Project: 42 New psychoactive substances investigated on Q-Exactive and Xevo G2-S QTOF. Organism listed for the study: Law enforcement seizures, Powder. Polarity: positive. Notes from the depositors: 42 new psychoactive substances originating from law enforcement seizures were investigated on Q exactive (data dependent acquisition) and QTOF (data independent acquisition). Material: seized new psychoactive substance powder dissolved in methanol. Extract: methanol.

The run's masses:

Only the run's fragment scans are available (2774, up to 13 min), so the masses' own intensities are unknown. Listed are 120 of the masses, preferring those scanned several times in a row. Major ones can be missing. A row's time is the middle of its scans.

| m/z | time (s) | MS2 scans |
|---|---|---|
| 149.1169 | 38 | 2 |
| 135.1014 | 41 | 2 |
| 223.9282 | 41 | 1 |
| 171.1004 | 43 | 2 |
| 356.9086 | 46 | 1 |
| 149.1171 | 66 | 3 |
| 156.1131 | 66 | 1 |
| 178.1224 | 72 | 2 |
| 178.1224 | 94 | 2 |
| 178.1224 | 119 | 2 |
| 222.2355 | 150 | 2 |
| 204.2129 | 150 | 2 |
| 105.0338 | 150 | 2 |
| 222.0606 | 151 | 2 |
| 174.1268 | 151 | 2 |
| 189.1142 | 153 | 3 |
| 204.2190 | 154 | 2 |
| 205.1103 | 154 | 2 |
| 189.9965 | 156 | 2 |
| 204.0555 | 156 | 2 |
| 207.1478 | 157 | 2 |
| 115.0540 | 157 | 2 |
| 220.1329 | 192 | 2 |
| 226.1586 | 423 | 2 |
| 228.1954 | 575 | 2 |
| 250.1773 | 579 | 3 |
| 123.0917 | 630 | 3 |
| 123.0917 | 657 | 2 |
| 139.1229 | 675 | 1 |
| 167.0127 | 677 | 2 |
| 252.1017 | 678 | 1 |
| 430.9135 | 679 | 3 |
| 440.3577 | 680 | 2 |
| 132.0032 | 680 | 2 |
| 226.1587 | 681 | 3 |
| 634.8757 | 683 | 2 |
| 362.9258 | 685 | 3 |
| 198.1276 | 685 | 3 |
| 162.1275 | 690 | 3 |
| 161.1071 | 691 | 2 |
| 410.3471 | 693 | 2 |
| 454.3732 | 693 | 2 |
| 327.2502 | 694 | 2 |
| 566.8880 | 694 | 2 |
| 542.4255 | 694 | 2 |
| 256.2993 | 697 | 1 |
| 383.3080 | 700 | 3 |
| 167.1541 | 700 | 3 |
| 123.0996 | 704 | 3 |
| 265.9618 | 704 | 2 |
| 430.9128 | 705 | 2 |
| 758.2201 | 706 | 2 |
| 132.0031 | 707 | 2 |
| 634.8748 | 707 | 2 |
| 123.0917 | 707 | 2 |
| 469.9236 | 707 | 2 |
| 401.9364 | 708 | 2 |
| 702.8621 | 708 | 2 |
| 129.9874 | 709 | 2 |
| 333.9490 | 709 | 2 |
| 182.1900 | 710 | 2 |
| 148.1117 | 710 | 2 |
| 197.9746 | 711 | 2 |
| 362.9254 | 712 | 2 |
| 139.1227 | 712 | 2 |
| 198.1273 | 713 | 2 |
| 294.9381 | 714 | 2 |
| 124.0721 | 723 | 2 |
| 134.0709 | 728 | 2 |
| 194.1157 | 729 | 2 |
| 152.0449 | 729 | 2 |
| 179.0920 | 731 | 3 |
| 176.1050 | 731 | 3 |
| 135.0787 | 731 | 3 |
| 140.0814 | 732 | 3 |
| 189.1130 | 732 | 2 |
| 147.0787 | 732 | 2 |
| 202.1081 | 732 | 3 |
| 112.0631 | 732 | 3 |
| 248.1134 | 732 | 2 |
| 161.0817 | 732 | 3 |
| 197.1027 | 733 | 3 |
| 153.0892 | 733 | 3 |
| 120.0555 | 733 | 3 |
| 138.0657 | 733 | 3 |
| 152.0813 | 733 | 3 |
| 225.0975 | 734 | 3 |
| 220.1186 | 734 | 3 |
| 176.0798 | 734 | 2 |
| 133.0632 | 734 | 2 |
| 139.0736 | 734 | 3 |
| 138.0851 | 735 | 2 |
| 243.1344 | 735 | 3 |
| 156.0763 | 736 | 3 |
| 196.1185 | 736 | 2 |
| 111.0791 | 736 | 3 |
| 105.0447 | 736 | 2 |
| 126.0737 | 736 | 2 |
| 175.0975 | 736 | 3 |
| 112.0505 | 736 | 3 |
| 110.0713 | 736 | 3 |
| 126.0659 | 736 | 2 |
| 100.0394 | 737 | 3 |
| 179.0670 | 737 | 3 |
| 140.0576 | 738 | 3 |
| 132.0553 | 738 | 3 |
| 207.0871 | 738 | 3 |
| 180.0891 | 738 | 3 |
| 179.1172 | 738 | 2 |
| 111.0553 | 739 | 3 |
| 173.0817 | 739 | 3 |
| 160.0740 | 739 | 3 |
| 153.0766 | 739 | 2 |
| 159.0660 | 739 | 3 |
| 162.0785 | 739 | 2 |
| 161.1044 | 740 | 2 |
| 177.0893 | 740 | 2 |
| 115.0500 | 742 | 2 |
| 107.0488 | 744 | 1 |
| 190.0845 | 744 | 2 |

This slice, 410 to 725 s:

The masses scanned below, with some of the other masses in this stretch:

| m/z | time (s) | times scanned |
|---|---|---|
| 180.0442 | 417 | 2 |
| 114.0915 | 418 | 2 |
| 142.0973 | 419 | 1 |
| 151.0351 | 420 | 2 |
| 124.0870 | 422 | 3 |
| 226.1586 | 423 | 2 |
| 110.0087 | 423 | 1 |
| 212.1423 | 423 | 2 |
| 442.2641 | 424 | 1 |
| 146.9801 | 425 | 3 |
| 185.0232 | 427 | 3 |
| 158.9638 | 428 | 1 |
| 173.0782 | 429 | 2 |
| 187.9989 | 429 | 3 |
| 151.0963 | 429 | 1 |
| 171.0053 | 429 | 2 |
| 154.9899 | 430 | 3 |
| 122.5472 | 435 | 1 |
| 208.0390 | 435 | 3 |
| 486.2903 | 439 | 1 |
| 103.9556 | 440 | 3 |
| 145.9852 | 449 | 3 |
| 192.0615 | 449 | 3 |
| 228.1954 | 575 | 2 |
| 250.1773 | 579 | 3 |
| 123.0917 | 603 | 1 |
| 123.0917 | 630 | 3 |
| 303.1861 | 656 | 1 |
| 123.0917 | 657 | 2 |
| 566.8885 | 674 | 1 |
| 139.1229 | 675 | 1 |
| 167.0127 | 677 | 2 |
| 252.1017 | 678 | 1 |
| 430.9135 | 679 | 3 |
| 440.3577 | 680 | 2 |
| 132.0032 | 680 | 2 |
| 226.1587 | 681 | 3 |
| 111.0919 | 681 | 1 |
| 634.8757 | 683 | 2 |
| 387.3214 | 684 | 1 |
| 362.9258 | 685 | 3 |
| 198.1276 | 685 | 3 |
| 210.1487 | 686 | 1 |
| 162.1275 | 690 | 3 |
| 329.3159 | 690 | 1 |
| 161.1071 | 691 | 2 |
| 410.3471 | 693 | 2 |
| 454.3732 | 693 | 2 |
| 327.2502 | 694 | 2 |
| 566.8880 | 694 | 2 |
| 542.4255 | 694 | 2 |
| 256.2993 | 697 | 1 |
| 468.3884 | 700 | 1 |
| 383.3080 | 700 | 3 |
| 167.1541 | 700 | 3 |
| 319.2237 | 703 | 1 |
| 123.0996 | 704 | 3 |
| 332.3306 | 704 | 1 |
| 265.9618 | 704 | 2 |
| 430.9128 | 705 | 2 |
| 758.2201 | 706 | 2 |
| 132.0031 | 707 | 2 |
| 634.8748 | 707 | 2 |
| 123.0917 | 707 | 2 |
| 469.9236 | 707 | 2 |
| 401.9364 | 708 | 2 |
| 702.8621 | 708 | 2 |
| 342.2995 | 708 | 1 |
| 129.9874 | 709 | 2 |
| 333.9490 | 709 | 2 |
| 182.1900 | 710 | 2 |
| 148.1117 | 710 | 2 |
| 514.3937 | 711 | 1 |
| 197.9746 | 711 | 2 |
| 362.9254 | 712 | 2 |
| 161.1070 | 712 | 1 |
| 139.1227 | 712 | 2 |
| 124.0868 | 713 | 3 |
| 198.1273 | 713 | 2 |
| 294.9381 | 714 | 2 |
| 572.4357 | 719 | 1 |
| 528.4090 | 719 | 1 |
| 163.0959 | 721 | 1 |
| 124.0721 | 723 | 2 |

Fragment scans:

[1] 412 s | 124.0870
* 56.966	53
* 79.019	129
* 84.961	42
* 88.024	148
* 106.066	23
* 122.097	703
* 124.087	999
Best ion formula, uncertain: C6H10N3+.

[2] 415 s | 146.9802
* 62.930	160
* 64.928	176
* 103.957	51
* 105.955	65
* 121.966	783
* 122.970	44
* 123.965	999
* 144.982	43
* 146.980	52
Reads as inorganic or metal-containing ion. (p = 0.80)

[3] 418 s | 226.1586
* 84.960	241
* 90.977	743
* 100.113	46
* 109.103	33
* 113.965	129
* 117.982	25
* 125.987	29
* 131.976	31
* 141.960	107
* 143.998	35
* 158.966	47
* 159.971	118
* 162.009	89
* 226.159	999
Best ion formula, uncertain: C14H21NNa+. Another ion of the same compound would help confirm this. Much of the strong signal is not assigned to this ion.

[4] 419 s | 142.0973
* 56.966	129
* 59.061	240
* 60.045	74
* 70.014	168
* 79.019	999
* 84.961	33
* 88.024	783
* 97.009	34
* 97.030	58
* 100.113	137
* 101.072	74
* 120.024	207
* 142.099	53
Ion C6H12N3O+, likely [M+H]+ of C6H11N3O; structure open. Much of the strong signal is not assigned to this ion.

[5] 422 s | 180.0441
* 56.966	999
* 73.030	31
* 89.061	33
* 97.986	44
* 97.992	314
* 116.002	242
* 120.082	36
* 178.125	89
Reads as calcium adduct ion (CaC6H10N3O+). (p = 0.62)

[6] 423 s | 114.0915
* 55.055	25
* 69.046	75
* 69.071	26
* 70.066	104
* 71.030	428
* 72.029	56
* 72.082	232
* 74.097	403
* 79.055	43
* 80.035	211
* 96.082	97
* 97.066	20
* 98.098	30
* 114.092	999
Mass differences fit H2O to 96.082, C2H2O to 72.082. Peaks explained: 96.082 C6H10N+, 79.055 C6H7+, 72.082 C4H10N+, 70.066 C4H8N+. Ion C6H12NO+, likely [M+H]+ of C6H11NO; structure open. (p = 0.97).
Ranked candidates for C6H11NO [M+H]+:
  Caprolactam, OC1=NCCCCC1: 0.39
  azepan-4-one, O=C1CCCNCC1: 0.03
  2-Acetylpyrrolidine, CC(=O)C1CCCN1: 0.03
  not listed: 0.55

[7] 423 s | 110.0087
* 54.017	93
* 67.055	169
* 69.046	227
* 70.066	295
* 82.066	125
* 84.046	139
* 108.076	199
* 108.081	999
Not annotated.

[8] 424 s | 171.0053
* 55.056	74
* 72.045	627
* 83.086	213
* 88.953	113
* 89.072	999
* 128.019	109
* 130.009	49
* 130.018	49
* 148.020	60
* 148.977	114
Unassigned.

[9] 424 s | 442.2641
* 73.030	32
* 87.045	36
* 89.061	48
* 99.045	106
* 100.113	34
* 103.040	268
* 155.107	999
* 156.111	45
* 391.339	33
Fragments: 155.107 C9H15O2+, 103.040 C4H7O3+. Ion C19H40NO10+, likely [M+NH4]+ of C19H36O10; structure open. (p = 0.71)

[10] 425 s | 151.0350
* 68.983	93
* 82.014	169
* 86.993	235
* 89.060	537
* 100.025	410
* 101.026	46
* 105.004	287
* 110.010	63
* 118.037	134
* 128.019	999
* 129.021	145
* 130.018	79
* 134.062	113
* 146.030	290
Reads as magnesium adduct ion (MgC5H7N2O2+). (p = 0.79)

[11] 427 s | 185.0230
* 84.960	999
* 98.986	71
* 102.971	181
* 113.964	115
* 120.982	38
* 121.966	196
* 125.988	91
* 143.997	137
Reads as calcium adduct ion (CaC6H8N3Na+). (p = 0.73)

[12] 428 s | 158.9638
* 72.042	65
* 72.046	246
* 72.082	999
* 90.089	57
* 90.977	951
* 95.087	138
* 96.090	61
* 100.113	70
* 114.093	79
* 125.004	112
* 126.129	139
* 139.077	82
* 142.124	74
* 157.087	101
Unassigned.

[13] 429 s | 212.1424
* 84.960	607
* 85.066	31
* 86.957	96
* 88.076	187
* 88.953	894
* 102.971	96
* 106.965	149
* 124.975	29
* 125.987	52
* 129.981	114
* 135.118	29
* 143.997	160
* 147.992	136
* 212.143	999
Best ion formula, uncertain: C13H19NNa+. Another ion of the same compound would help confirm this. Much of the strong signal is not assigned to this ion.

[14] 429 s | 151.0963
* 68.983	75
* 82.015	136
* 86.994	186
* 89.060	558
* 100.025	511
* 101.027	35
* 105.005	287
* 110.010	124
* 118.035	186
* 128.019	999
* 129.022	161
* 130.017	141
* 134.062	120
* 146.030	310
Ion formula C6H15O4+; adduct and structure open. Much of the strong signal is not assigned to this ion.

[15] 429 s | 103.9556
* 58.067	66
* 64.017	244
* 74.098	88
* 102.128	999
No annotation.

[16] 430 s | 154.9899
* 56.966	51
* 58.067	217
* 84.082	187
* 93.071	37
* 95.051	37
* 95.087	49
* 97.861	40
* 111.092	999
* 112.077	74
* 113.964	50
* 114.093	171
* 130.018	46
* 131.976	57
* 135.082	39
No confident match or formula.

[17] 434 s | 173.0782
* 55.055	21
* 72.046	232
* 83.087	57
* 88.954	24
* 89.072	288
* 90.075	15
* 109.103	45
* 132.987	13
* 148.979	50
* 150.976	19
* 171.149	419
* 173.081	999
Ion formula C6H14NaO4+; adduct and structure open. Another ion of the same compound would help confirm this.

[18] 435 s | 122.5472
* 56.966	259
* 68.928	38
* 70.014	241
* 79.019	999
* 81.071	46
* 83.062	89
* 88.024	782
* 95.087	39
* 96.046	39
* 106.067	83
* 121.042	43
No annotation.

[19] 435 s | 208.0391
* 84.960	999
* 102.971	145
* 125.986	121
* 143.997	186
Reads as calcium adduct ion (CaC7H10N3O2+). (p = 0.80)

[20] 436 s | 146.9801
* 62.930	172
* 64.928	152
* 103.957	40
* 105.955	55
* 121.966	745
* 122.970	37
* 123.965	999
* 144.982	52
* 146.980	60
Reads as inorganic or metal-containing ion. (p = 0.80)

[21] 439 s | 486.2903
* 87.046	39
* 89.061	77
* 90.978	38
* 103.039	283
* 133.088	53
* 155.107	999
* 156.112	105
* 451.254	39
Assigned product ions: 155.107 C9H15O2+, 133.088 C6H13O3+, 103.039 C4H7O3+, 89.061 C4H9O2+. Ion C21H44NO11+, likely [M+NH4]+ of C21H40O11; structure open. (p = 0.75)

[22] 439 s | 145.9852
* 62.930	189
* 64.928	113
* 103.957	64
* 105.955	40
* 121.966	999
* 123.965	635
Reads as inorganic or metal-containing ion. (p = 0.80)

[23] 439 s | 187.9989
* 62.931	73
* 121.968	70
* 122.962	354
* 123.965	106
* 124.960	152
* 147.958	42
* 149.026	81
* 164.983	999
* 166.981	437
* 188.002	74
Reads as inorganic or metal-containing ion. (p = 0.80)

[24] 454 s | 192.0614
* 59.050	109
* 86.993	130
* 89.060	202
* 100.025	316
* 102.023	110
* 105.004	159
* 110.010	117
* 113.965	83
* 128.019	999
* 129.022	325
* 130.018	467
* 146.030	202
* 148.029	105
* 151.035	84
Unknown.

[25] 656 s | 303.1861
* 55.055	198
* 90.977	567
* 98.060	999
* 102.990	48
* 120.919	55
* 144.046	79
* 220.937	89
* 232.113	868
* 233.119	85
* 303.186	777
Tentatively [1-(5-fluoropentyl)indol-3-yl]-pyrrolidin-1-ylmethanone, O=C(c1cn(CCCCCF)c2ccccc12)N1CCCC1 (C18H23FN2O, [M+H]+). (p = 0.63).
Ranked candidates for C18H23FN2O [M+H]+:
  [1-(5-fluoropentyl)indol-3-yl]-pyrrolidin-1-ylmethanone, O=C(c1cn(CCCCCF)c2ccccc12)N1CCCC1: 0.63
  not listed: 0.37

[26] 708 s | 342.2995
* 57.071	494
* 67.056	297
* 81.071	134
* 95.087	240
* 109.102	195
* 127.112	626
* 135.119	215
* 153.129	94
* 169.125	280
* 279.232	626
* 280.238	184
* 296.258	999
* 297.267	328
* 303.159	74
Assigned product ions: 296.258 C18H34NO2+, 279.232 C18H31O2+. Ion formula C20H40NO3+; adduct and structure open. (p = 0.99)

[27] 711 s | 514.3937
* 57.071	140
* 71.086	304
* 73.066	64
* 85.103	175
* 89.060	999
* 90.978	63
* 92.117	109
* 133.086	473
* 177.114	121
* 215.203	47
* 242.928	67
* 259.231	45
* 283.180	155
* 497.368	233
Ion C25H56NO9+, likely [M+NH4]+ of C25H52O9; structure open. (p = 0.92). Class: Organooxygen compounds.
Ranked candidates for C25H52O9 [M+NH4]+:
  CCCCCCCCCOCCOCCOCCOCCOCCOCCOCCOCCO: 0.46
  CC(C)CCCCCCOCCOCCOCCOCCOCCOCCOCCOCCO (in silico): 0.03
  not listed: 0.51

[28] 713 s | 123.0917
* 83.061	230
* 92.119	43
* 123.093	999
Ion formula C7H11N2+; adduct and structure open. (p = 0.99)

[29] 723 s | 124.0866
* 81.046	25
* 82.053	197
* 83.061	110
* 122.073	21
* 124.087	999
Ion formula C6H10N3+; adduct and structure open. (p = 0.99)

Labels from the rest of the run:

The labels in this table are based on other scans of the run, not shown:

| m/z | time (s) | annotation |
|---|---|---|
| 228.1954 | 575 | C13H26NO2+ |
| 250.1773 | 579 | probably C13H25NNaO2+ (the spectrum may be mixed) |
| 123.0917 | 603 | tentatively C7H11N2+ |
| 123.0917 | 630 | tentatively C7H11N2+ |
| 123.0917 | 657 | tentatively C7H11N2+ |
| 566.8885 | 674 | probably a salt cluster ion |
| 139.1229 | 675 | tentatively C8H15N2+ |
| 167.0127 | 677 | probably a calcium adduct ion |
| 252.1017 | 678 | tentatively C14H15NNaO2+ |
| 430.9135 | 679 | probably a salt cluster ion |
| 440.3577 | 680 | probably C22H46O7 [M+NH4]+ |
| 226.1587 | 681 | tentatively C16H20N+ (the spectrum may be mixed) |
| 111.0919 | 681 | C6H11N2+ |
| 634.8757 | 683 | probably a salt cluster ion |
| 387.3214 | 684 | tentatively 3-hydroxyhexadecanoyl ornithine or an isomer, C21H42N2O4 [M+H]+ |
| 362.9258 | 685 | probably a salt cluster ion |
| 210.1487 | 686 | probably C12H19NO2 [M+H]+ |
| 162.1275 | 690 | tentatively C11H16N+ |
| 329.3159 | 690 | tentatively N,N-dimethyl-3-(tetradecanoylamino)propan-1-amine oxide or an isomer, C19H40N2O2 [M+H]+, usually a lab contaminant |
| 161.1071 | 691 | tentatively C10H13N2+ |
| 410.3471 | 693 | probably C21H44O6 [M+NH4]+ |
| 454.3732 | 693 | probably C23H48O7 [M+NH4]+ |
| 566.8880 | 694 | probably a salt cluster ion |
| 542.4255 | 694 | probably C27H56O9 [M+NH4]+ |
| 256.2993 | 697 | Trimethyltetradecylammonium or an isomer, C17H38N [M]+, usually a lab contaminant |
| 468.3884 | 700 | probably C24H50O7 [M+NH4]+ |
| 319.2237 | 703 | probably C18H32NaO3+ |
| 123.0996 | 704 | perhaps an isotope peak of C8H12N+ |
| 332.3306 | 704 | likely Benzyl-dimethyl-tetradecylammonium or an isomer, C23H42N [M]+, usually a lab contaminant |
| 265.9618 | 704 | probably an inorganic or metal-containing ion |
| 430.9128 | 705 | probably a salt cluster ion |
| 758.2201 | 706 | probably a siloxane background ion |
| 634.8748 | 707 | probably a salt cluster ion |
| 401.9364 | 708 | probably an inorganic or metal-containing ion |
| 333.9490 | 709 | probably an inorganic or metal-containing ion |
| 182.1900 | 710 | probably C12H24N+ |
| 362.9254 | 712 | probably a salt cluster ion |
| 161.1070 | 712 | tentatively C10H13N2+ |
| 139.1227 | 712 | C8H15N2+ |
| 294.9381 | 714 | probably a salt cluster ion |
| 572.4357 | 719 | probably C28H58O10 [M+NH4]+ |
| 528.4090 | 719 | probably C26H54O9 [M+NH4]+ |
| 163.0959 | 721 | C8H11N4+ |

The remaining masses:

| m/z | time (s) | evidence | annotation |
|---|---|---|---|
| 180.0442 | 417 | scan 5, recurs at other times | probably a calcium adduct ion (perhaps background, or a peak's tail) |
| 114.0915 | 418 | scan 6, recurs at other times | probably C6H11NO [M+H]+ (perhaps background, or a peak's tail) |
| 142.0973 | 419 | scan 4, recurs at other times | probably C6H11N3O [M+H]+ (the spectrum may be mixed) (perhaps background, or a peak's tail) |
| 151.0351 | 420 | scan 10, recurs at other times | probably a magnesium adduct ion (perhaps background, or a peak's tail) |
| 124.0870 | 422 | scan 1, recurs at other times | tentatively C6H10N3+ (perhaps background, or a peak's tail) |
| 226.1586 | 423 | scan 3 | tentatively C14H21NNa+ (the spectrum may be mixed) |
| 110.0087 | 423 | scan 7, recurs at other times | unknown (perhaps background, or a peak's tail) |
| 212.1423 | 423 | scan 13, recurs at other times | tentatively C13H19NNa+ (the spectrum may be mixed) (perhaps background, or a peak's tail) |
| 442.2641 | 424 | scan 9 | probably C19H36O10 [M+NH4]+, in a PEG-type series, so probably a contaminant |
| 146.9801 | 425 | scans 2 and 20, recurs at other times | probably an inorganic or metal-containing ion (perhaps background, or a peak's tail) |
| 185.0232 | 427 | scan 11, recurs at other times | probably a calcium adduct ion (perhaps background, or a peak's tail) |
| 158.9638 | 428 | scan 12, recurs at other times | unknown (perhaps background, or a peak's tail) |
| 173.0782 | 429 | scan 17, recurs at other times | probably C6H14NaO4+ (perhaps background, or a peak's tail) |
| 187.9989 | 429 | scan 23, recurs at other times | probably an inorganic or metal-containing ion (perhaps background, or a peak's tail) |
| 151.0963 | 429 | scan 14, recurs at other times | probably C6H15O4+ (the spectrum may be mixed) (perhaps background, or a peak's tail) |
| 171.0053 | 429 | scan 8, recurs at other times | unknown (perhaps background, or a peak's tail) |
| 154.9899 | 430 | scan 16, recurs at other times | unknown (perhaps background, or a peak's tail) |
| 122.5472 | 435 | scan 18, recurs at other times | unknown (perhaps background, or a peak's tail) |
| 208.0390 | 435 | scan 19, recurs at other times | probably a calcium adduct ion (perhaps background, or a peak's tail) |
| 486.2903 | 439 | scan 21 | probably C21H40O11 [M+NH4]+, in a PEG-type series, so probably a contaminant |
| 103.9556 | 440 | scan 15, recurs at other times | unknown (perhaps background, or a peak's tail) |
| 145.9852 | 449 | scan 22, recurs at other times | probably an inorganic or metal-containing ion (perhaps background, or a peak's tail) |
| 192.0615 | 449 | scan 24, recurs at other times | unknown (perhaps background, or a peak's tail) |
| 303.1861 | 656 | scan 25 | tentatively [1-(5-fluoropentyl)indol-3-yl]-pyrrolidin-1-ylmethanone, C18H23FN2O [M+H]+ |
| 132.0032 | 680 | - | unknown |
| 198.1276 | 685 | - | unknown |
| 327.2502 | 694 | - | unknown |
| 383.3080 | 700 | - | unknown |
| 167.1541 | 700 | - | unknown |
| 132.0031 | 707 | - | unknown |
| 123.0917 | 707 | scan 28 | C7H11N2+ |
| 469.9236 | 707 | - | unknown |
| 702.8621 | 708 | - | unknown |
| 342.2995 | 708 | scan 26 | C20H40NO3+ |
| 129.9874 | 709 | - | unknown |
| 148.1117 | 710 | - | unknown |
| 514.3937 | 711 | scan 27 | probably C25H52O9 [M+NH4]+ |
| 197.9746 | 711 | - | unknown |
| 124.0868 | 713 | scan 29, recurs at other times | C6H10N3+ (perhaps background, or a peak's tail) |
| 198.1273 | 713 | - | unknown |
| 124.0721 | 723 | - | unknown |